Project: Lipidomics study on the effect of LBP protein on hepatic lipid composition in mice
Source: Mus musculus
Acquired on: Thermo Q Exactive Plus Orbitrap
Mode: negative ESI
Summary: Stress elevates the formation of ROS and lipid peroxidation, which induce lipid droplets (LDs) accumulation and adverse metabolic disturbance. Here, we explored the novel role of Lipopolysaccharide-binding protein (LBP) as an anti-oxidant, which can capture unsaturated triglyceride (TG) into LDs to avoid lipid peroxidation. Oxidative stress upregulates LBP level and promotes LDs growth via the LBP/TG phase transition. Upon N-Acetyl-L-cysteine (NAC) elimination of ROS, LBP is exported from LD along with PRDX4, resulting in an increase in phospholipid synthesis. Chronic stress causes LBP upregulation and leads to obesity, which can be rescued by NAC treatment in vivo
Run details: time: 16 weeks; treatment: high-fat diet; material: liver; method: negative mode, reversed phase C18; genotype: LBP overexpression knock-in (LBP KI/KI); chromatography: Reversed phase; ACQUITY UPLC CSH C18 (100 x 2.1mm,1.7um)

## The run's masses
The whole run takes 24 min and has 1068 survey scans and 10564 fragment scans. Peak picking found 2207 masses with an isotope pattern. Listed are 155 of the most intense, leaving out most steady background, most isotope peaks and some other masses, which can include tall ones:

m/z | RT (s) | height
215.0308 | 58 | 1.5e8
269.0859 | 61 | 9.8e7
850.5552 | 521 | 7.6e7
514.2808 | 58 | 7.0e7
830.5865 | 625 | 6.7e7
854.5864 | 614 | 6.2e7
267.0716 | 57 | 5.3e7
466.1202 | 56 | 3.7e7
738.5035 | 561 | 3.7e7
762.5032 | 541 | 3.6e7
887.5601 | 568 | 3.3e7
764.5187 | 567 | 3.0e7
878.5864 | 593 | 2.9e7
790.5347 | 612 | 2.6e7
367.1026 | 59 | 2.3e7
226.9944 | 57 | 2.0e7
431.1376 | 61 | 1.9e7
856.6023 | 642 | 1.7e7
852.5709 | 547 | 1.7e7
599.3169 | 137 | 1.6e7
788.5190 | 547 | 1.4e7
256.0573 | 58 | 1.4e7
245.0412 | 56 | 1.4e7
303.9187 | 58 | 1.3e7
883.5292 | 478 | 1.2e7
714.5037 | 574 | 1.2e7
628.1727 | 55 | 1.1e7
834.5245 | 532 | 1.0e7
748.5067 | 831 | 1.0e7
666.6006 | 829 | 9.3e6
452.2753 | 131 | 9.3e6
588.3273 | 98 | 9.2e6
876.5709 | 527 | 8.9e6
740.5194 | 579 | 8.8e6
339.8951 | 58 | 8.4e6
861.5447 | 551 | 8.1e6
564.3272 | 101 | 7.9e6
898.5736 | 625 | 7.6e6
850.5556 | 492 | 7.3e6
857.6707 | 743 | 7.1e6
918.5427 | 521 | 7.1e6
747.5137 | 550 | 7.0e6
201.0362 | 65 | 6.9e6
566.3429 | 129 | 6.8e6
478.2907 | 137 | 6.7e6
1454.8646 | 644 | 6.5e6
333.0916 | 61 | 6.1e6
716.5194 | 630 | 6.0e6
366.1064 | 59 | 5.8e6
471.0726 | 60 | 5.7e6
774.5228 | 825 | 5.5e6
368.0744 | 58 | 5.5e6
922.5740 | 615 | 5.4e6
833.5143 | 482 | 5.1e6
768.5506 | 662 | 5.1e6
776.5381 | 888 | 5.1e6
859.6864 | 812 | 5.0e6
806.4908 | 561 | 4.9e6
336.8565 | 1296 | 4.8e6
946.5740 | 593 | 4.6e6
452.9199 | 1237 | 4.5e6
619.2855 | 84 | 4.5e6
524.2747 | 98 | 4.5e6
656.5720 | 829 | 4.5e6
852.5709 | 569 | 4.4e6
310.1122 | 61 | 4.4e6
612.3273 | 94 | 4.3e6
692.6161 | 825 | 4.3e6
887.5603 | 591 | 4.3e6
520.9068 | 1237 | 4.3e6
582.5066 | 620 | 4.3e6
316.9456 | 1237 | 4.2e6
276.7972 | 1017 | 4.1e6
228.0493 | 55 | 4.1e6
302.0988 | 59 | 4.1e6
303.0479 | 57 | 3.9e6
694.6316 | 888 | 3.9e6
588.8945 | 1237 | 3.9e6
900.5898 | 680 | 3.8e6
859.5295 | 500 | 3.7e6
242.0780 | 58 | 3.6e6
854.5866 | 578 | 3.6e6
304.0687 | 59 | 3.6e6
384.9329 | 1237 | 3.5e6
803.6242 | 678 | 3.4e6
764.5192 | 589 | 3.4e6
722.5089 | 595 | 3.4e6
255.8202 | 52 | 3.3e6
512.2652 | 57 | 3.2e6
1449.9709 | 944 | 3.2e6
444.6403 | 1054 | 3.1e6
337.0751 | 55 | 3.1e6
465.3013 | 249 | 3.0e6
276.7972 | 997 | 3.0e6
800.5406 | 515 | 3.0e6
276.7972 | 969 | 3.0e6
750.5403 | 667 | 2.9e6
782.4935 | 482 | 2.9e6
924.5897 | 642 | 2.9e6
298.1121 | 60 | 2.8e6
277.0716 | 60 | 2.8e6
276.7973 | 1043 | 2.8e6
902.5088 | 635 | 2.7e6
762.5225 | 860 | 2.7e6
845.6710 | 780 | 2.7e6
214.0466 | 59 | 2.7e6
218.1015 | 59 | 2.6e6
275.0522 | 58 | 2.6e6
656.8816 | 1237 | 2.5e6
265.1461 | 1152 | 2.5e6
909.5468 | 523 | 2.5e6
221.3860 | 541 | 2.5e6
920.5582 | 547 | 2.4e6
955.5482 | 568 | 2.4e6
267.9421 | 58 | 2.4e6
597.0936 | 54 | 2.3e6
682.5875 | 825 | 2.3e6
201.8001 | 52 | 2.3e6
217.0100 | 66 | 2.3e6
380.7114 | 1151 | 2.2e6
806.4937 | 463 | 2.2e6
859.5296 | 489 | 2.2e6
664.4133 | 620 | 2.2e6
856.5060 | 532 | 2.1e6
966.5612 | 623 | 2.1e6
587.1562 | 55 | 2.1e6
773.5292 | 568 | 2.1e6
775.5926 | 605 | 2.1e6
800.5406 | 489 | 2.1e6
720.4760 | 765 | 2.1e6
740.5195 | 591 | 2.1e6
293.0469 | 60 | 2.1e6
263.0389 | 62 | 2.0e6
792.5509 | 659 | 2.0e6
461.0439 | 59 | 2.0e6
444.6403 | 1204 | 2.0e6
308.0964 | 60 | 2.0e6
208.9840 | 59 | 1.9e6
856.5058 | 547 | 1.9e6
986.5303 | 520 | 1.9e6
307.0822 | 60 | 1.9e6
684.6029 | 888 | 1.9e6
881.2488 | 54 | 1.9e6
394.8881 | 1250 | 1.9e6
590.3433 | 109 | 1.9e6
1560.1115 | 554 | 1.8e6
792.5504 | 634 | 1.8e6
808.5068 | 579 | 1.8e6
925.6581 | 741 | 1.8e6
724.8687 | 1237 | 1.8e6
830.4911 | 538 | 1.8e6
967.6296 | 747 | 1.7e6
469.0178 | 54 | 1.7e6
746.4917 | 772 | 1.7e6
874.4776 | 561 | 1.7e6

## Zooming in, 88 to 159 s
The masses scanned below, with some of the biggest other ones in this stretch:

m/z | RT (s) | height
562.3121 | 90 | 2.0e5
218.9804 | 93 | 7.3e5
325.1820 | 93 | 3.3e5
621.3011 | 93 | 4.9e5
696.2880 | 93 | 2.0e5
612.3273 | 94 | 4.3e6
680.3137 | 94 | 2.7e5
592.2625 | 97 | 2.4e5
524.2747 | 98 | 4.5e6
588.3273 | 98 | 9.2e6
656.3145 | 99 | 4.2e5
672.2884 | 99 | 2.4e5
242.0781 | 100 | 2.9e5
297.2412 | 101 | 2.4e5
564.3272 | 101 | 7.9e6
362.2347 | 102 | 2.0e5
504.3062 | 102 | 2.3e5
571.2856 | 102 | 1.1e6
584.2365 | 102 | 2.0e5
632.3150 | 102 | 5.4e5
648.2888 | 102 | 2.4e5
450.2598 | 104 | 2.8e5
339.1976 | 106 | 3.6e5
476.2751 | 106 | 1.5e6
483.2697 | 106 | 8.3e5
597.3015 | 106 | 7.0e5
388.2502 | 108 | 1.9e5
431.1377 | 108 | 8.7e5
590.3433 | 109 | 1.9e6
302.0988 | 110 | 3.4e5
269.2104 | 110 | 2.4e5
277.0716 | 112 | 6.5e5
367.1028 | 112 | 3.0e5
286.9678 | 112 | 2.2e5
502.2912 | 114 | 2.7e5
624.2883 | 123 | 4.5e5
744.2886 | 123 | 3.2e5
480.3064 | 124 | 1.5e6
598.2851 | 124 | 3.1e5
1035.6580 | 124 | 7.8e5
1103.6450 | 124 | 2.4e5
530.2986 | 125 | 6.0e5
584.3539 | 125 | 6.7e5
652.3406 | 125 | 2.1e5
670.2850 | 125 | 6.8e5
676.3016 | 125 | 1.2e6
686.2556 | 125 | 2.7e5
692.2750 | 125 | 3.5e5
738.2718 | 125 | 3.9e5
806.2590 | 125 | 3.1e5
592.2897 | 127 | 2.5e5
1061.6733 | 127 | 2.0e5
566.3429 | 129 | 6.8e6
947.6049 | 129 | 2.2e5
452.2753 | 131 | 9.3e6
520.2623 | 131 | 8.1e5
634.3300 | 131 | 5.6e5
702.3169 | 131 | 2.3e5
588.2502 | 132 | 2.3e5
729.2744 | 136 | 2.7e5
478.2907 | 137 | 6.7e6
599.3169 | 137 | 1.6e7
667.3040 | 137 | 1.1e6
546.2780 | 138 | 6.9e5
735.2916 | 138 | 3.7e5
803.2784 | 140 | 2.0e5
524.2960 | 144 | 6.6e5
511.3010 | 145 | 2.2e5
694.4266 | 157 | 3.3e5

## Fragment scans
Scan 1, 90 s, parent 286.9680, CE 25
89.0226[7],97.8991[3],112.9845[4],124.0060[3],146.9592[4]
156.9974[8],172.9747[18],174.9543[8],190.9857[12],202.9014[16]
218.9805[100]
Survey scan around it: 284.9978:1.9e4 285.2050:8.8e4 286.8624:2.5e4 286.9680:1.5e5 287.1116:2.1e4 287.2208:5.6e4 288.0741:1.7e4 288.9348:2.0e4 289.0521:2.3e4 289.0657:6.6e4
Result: Likely inorganic or metal-containing ion.

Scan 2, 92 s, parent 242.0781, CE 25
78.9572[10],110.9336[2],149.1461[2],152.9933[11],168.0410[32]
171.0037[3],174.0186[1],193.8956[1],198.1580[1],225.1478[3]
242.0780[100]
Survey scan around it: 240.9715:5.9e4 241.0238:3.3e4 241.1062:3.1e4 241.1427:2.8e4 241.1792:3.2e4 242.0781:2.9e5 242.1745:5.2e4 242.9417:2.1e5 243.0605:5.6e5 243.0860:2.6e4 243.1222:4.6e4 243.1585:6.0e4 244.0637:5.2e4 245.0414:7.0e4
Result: The ion is C7H17NO6P-. A better scan would help confirm this.
Peak formulas, by exact mass:
242.0780 precursor
168.0410 C4H11NO4P- loss of C3H6O2

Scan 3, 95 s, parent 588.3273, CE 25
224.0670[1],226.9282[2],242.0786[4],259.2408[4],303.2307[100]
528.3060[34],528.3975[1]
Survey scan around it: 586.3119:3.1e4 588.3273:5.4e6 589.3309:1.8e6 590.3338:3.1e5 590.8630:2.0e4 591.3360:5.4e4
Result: lysophosphatidylcholine; LPC 20:4; C28H50NO7P; [M+HCOO]-. Double-bond position and branching are not determined.
Peak formulas, by exact mass:
528.3060 C27H47NO7P- loss of C2H4O2
303.2307 C20H31O2-

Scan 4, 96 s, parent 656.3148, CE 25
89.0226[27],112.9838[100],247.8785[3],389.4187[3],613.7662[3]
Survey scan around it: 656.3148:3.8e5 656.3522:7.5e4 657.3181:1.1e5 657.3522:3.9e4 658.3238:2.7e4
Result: Comes out with scan 3, and the two masses fit one molecule, C28H50NO7P, as [M+HCOO]- there and [M+HCOO+HCOONa]- here. So this ion is probably C30H52NNaO11P-.
Peak formulas, by exact mass:
112.9838 C2H2NaO4-

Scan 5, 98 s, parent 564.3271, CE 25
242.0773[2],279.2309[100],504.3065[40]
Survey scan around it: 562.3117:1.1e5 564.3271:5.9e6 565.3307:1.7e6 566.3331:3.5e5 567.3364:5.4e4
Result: Likely formula C26H50NO7P ([M+HCOO]-, ion C27H51NO9P-). Likely class: Glycerophospholipids.
Peak formulas, by exact mass:
504.3065 C25H47NO7P- loss of C2H4O2
279.2309 C18H31O2-

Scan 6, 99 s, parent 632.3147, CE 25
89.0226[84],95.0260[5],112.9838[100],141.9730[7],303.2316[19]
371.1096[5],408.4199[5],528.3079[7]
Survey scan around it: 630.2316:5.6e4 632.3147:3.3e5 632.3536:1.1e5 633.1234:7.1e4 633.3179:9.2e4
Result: Elutes with scan 5, and together they fit one molecule, C26H50NO7P, as [M+HCOO]- there and [M+HCOO+HCOONa]- here. That would make the ion C28H52NNaO11P-.
Peak formulas, by exact mass:
371.1096 C13H24O10P-
112.9838 C2H2NaO4-

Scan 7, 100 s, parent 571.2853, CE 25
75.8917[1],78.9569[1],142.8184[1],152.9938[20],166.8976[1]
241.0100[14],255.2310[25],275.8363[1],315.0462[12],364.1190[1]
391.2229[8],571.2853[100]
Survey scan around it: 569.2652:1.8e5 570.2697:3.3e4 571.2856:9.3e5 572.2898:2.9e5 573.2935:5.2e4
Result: [M-H]- of LPI 16:0, C25H49O12P (rule-based lipid annotation). The spectrum gives chain length, not branching or attachment site.
Peak formulas, by exact mass:
571.2853 precursor
391.2229 C19H36O6P- loss of C6H12O6
315.0462 C9H16O10P-
255.2310 C16H31O2-
241.0100 C6H10O8P-
152.9938 C3H6O5P-

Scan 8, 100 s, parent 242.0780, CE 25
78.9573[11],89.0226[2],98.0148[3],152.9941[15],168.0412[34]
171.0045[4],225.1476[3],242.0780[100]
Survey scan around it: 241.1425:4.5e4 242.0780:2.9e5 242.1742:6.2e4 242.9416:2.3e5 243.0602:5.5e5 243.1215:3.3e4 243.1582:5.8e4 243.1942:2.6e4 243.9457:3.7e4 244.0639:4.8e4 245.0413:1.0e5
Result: The ion is C7H17NO6P-.
Peak formulas, by exact mass:
242.0780 precursor
171.0045 C3H8O6P- loss of C4H9N
168.0412 C4H11NO4P- loss of C3H6O2
152.9941 C3H6O5P- loss of C4H11NO

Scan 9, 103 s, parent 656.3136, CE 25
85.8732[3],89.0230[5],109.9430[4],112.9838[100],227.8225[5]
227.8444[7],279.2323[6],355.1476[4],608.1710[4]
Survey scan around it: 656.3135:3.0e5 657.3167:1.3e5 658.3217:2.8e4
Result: Comes out with scan 3, and the two masses fit one molecule, C28H50NO7P, as [M+HCOO]- there and [M+HCOO+HCOONa]- here. That would make the ion C30H52NNaO11P-.
Peak formulas, by exact mass:
112.9838 C2H2NaO4-
89.0230 C3H5O3-

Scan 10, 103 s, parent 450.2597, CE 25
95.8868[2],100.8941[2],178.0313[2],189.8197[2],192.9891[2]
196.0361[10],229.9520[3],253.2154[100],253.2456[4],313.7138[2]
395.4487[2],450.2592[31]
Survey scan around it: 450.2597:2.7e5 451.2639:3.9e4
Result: Fragments are those of a lysophosphatidylethanolamine. Mass fits LPE 16:1, C21H42NO7P, as [M-H]-.
Peak formulas, by exact mass:
450.2592 precursor
253.2154 C16H29O2- loss of C5H12NO5P
196.0361 C5H11NO5P-

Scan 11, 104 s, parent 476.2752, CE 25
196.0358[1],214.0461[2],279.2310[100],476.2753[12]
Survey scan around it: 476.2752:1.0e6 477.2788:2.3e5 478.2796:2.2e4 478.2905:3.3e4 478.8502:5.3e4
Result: Likely formula C23H44NO7P ([M-H]-, ion C23H43NO7P-). Likely class: Glycerophospholipids.
Peak formulas, by exact mass:
476.2753 precursor
279.2310 C18H31O2- loss of C5H12NO5P

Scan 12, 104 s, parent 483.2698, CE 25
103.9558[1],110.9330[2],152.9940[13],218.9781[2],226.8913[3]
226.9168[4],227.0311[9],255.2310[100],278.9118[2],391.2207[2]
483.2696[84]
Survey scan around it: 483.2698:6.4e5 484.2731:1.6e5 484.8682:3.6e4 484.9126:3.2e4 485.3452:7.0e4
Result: Lipid: LPG 16:0 (C22H45O9P, [M-H]-). Branching and the place of the chain on the backbone are not determined.
Peak formulas, by exact mass:
483.2696 precursor
255.2310 C16H31O2-
227.0311 C6H12O7P-
152.9940 C3H6O5P-

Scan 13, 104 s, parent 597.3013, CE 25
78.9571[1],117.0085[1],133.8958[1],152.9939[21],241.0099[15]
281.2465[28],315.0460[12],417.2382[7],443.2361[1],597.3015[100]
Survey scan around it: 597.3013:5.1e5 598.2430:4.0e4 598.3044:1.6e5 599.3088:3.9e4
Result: lysophosphatidylinositol; LPI 18:1; C27H51O12P; [M-H]-. The chain is known only by its carbons and double bonds.
Peak formulas, by exact mass:
597.3015 precursor
417.2382 C21H38O6P- loss of C6H12O6
315.0460 C9H16O10P-
281.2465 C18H33O2-
241.0099 C6H10O8P-
152.9939 C3H6O5P-

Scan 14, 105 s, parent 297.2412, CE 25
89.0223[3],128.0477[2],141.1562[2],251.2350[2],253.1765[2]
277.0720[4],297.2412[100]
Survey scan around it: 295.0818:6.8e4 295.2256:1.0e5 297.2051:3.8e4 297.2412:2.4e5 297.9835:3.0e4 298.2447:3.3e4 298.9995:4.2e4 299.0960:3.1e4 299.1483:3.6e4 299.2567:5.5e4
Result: Ion formula probably C18H33O3-. A better scan would help confirm this.

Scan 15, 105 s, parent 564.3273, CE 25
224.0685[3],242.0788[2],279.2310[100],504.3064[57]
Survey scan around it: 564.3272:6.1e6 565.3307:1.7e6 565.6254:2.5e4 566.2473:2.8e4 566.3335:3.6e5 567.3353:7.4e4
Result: Likely formula C26H50NO7P ([M+HCOO]-, ion C27H51NO9P-). Likely class: Glycerophospholipids.
Peak formulas, by exact mass:
504.3064 C25H47NO7P- loss of C2H4O2
279.2310 C18H31O2-

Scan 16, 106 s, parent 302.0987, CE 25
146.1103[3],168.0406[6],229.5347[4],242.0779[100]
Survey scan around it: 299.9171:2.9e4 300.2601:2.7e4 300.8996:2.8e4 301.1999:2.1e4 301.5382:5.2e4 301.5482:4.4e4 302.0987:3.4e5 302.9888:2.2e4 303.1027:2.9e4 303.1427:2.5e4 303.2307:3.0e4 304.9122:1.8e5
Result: [M+HCOO]- of C8H20NO6P; best candidate, uncertain: Glycero-3-phosphocholine, C[N+](C)(C)CCOP(=O)([O-])OCC(O)CO. A better scan would help confirm this.
Peak formulas, by exact mass:
242.0779 C7H17NO6P- loss of C2H4O2
Possible structures for C8H20NO6P [M+HCOO]- (probability):
Glycero-3-phosphocholine, C[N+](C)(C)CCOP(=O)([O-])OCC(O)CO, p=0.67
other, p=0.33

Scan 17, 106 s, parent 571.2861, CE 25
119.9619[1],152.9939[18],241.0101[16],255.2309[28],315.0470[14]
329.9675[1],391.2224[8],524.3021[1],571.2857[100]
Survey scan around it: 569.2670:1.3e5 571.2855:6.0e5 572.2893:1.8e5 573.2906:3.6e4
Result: Fragments are those of a lysophosphatidylinositol. Mass fits LPI 16:0, C25H49O12P, as [M-H]-. The spectrum gives chain length, not branching or attachment site.
Peak formulas, by exact mass:
571.2857 precursor
391.2224 C19H36O6P- loss of C6H12O6
315.0470 C9H16O10P-
255.2309 C16H31O2-
241.0101 C6H10O8P-
152.9939 C3H6O5P-

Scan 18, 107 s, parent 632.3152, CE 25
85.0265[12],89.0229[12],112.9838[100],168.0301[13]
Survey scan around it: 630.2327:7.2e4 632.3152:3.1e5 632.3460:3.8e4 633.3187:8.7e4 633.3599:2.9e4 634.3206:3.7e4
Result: Elutes with scan 5, and the two masses fit one molecule, C26H50NO7P, as [M+HCOO]- there and [M+HCOO+HCOONa]- here. That would make the ion C28H52NNaO11P-.
Peak formulas, by exact mass:
112.9838 C2H2NaO4-
89.0229 C3H5O3-
85.0265 C2H6NaO2-

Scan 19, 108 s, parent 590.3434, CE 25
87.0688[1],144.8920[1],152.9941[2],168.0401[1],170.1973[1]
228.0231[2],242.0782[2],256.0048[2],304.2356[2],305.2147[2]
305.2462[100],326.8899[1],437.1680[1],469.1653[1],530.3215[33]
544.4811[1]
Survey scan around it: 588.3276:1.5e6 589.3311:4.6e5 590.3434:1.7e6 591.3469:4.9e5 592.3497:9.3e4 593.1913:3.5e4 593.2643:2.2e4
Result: LPC 20:3, C28H52NO7P, [M+HCOO]-; lysophosphatidylcholine by its class-specific fragments. Double-bond position and branching are not determined.
Peak formulas, by exact mass:
530.3215 C27H49NO7P- loss of C2H4O2
305.2462 C20H33O2-

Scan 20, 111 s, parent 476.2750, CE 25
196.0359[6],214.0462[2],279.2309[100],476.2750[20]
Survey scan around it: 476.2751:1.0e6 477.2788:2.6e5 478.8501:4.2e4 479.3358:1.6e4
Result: Likely formula C23H44NO7P ([M-H]-, ion C23H43NO7P-).
Peak formulas, by exact mass:
476.2750 precursor
279.2309 C18H31O2- loss of C5H12NO5P
196.0359 C5H11NO5P-

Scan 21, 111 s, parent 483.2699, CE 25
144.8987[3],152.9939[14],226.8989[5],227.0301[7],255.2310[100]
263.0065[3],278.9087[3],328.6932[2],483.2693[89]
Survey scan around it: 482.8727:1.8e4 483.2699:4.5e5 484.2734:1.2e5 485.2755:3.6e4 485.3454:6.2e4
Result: Level 3: LPG 16:0 | C22H45O9P | [M-H]-.
Peak formulas, by exact mass:
483.2693 precursor
255.2310 C16H31O2-
227.0301 C6H12O7P-
152.9939 C3H6O5P-

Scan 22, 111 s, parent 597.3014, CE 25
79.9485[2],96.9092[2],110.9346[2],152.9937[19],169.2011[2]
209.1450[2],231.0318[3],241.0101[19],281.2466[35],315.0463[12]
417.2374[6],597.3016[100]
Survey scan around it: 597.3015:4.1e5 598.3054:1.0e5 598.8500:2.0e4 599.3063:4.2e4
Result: LPI 18:1, C27H51O12P, [M-H]-; lysophosphatidylinositol by its class-specific fragments.
Peak formulas, by exact mass:
597.3016 precursor
417.2374 C21H38O6P- loss of C6H12O6
315.0463 C9H16O10P-
281.2466 C18H33O2-
241.0101 C6H10O8P-
152.9937 C3H6O5P-

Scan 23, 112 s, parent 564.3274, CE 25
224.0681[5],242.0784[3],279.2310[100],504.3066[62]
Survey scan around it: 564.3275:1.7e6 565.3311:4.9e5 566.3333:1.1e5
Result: Likely formula C26H50NO7P ([M+HCOO]-, ion C27H51NO9P-). Likely class: Glycerophospholipids.
Peak formulas, by exact mass:
504.3066 C25H47NO7P- loss of C2H4O2
279.2310 C18H31O2-
224.0681 C7H15NO5P-

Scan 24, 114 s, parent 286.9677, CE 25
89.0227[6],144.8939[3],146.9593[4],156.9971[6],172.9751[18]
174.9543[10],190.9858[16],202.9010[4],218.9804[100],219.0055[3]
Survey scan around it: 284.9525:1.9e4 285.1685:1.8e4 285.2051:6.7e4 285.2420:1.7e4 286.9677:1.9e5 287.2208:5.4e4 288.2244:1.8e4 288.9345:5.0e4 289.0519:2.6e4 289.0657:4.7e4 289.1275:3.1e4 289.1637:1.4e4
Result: Likely inorganic or metal-containing ion.

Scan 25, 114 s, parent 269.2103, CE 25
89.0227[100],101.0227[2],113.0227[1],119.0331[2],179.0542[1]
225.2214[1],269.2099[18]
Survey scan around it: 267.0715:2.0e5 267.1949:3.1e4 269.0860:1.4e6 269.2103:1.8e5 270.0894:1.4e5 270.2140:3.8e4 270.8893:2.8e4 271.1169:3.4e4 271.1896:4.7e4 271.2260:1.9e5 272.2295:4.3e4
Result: The ion is C16H29O3-. A better scan would help confirm this. Some main peaks are unassigned, so the spectrum may be mixed. The spectrum may be mixed.

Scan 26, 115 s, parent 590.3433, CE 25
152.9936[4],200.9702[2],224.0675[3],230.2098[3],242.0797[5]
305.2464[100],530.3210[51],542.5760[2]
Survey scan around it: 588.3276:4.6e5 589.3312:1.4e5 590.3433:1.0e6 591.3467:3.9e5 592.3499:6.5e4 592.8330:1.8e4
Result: Level 3: LPC 20:3 | C28H52NO7P | [M+HCOO]-. The chain is known only by its carbons and double bonds.
Peak formulas, by exact mass:
530.3210 C27H49NO7P- loss of C2H4O2
305.2464 C20H33O2-
242.0797 C14H12NO3-

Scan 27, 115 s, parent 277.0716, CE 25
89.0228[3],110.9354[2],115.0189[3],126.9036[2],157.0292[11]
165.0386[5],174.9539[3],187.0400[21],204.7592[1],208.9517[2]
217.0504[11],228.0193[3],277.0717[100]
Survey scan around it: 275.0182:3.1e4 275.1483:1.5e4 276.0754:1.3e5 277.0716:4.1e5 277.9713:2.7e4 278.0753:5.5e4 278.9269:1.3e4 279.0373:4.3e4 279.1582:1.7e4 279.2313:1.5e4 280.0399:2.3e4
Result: Precursor loses C2H4O2 to 217.0504, C6H10O5 to 115.0189.

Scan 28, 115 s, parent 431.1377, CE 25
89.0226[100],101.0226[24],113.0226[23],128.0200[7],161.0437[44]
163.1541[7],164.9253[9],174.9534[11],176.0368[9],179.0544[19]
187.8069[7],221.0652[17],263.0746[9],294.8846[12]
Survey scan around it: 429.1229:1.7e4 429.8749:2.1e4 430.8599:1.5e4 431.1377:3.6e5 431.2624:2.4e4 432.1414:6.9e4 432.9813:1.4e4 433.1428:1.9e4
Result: Ion formula probably C15H27O14-. Some main peaks are unassigned, so the spectrum may be mixed.

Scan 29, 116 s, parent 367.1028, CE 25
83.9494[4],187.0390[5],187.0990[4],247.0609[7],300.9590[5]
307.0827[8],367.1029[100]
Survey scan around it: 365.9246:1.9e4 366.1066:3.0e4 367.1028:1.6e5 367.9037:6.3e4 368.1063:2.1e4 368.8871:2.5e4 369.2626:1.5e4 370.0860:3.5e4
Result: Ion formula probably C18H15N4O5-.

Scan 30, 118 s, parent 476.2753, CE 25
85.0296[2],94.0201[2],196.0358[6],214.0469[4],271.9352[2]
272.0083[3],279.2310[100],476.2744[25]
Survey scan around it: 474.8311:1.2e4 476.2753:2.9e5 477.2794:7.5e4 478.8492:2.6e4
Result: LPE 18:2, C23H44NO7P, [M-H]-; lysophosphatidylethanolamine by its class-specific fragments.
Peak formulas, by exact mass:
476.2744 precursor
279.2310 C18H31O2- loss of C5H12NO5P
196.0358 C5H11NO5P-

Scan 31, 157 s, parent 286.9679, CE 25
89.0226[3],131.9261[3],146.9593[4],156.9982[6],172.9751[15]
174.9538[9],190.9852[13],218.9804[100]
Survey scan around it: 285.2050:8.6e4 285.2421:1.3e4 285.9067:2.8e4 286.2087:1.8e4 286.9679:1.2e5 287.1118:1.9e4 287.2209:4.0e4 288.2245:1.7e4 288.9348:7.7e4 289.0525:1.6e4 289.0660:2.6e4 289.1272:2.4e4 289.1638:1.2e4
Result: Likely inorganic or metal-containing ion.

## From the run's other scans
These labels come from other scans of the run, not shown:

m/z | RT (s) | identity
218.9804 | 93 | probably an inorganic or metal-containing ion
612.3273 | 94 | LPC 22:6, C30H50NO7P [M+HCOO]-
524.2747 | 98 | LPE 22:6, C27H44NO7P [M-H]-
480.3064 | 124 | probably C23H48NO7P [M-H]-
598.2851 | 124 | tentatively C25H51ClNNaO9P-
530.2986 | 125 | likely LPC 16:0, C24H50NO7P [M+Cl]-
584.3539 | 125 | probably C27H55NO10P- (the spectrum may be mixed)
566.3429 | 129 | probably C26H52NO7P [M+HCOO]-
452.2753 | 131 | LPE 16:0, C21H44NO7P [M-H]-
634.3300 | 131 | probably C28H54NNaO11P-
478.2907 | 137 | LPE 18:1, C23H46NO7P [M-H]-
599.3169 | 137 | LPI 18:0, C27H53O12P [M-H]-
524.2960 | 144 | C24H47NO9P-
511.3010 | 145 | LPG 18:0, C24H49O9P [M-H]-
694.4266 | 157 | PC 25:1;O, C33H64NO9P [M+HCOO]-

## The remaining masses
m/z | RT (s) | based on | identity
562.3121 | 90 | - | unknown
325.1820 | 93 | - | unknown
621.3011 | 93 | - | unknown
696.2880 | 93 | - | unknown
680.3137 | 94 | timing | probably [M+HCOO+HCOONa]- of the molecule that gives 612.3273 (LPC 22:6)
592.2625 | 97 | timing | probably [M-H+HCOONa]- of the molecule that gives 524.2747 (LPE 22:6)
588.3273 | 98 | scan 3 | LPC 20:4, C28H50NO7P [M+HCOO]-
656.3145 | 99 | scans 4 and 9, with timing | probably [M+HCOO+HCOONa]- of the molecule that gives 588.3273 (LPC 20:4)
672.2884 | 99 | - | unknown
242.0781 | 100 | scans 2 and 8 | probably C7H17NO6P-
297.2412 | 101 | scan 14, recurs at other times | tentatively C18H33O3- (perhaps background, or a peak's tail)
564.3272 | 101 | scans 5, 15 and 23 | probably C26H50NO7P [M+HCOO]-
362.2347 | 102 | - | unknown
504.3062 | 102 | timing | probably an in-source fragment of the molecule that gives 564.3272 (C26H50NO7P)
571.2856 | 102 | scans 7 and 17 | LPI 16:0, C25H49O12P [M-H]-
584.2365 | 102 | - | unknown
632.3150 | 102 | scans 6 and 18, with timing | probably [M+HCOO+HCOONa]- of the molecule that gives 564.3272 (C26H50NO7P)
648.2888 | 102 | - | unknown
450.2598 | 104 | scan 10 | LPE 16:1, C21H42NO7P [M-H]-
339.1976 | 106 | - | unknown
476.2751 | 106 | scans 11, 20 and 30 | LPE 18:2, C23H44NO7P [M-H]-
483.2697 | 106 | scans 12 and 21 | LPG 16:0, C22H45O9P [M-H]-
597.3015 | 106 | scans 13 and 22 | LPI 18:1, C27H51O12P [M-H]-
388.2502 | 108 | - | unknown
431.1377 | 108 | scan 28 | tentatively C15H27O14- (the spectrum may be mixed)
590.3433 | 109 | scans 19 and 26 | LPC 20:3, C28H52NO7P [M+HCOO]-
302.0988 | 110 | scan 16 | tentatively Glycero-3-phosphocholine, C8H20NO6P [M+HCOO]-
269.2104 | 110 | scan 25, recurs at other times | probably C16H29O3- (the spectrum may be mixed) (perhaps background, or a peak's tail)
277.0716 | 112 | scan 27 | unknown
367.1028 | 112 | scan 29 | tentatively C18H15N4O5-
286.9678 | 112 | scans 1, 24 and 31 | probably an inorganic or metal-containing ion
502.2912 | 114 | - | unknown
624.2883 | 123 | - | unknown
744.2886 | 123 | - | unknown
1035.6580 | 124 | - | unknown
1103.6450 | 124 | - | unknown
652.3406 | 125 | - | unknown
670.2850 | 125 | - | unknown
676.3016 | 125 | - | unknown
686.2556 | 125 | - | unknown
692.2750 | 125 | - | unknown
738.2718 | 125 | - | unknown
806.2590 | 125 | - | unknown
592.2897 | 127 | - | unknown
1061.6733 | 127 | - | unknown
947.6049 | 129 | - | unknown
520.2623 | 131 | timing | probably [M-H+HCOONa]- of the molecule that gives 452.2753 (LPE 16:0)
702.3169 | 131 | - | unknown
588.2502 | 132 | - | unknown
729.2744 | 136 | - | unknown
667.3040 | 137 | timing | probably [M-H+HCOONa]- of the molecule that gives 599.3169 (LPI 18:0)
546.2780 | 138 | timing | probably [M-H+HCOONa]- of the molecule that gives 478.2907 (LPE 18:1)
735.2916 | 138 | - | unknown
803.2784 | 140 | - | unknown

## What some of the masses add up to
- At 94 s, 2 masses probably come from one molecule, LPC 22:6 (C30H50NO7P): 612.3273 [M+HCOO]- and 680.3137 [M+HCOO+HCOONa]-.
- At 98 s, 2 masses probably come from one molecule, LPC 20:4 (C28H50NO7P): 588.3273 [M+HCOO]- and 656.3145 [M+HCOO+HCOONa]-.
- At 98 s, 2 masses probably come from one molecule, LPE 22:6 (C27H44NO7P): 524.2747 [M-H]- and 592.2625 [M-H+HCOONa]-.
- At 101 s, 3 masses probably come from one molecule, C26H50NO7P: 564.3272 [M+HCOO]-, 632.3150 [M+HCOO+HCOONa]- and 504.3062 fragment.
- At 131 s, 2 masses probably come from one molecule, LPE 16:0 (C21H44NO7P): 452.2753 [M-H]- and 520.2623 [M-H+HCOONa]-.
- At 137 s, 2 masses probably come from one molecule, LPI 18:0 (C27H53O12P): 599.3169 [M-H]- and 667.3040 [M-H+HCOONa]-.
- At 137 s, 2 masses probably come from one molecule, LPE 18:1 (C23H46NO7P): 478.2907 [M-H]- and 546.2780 [M-H+HCOONa]-.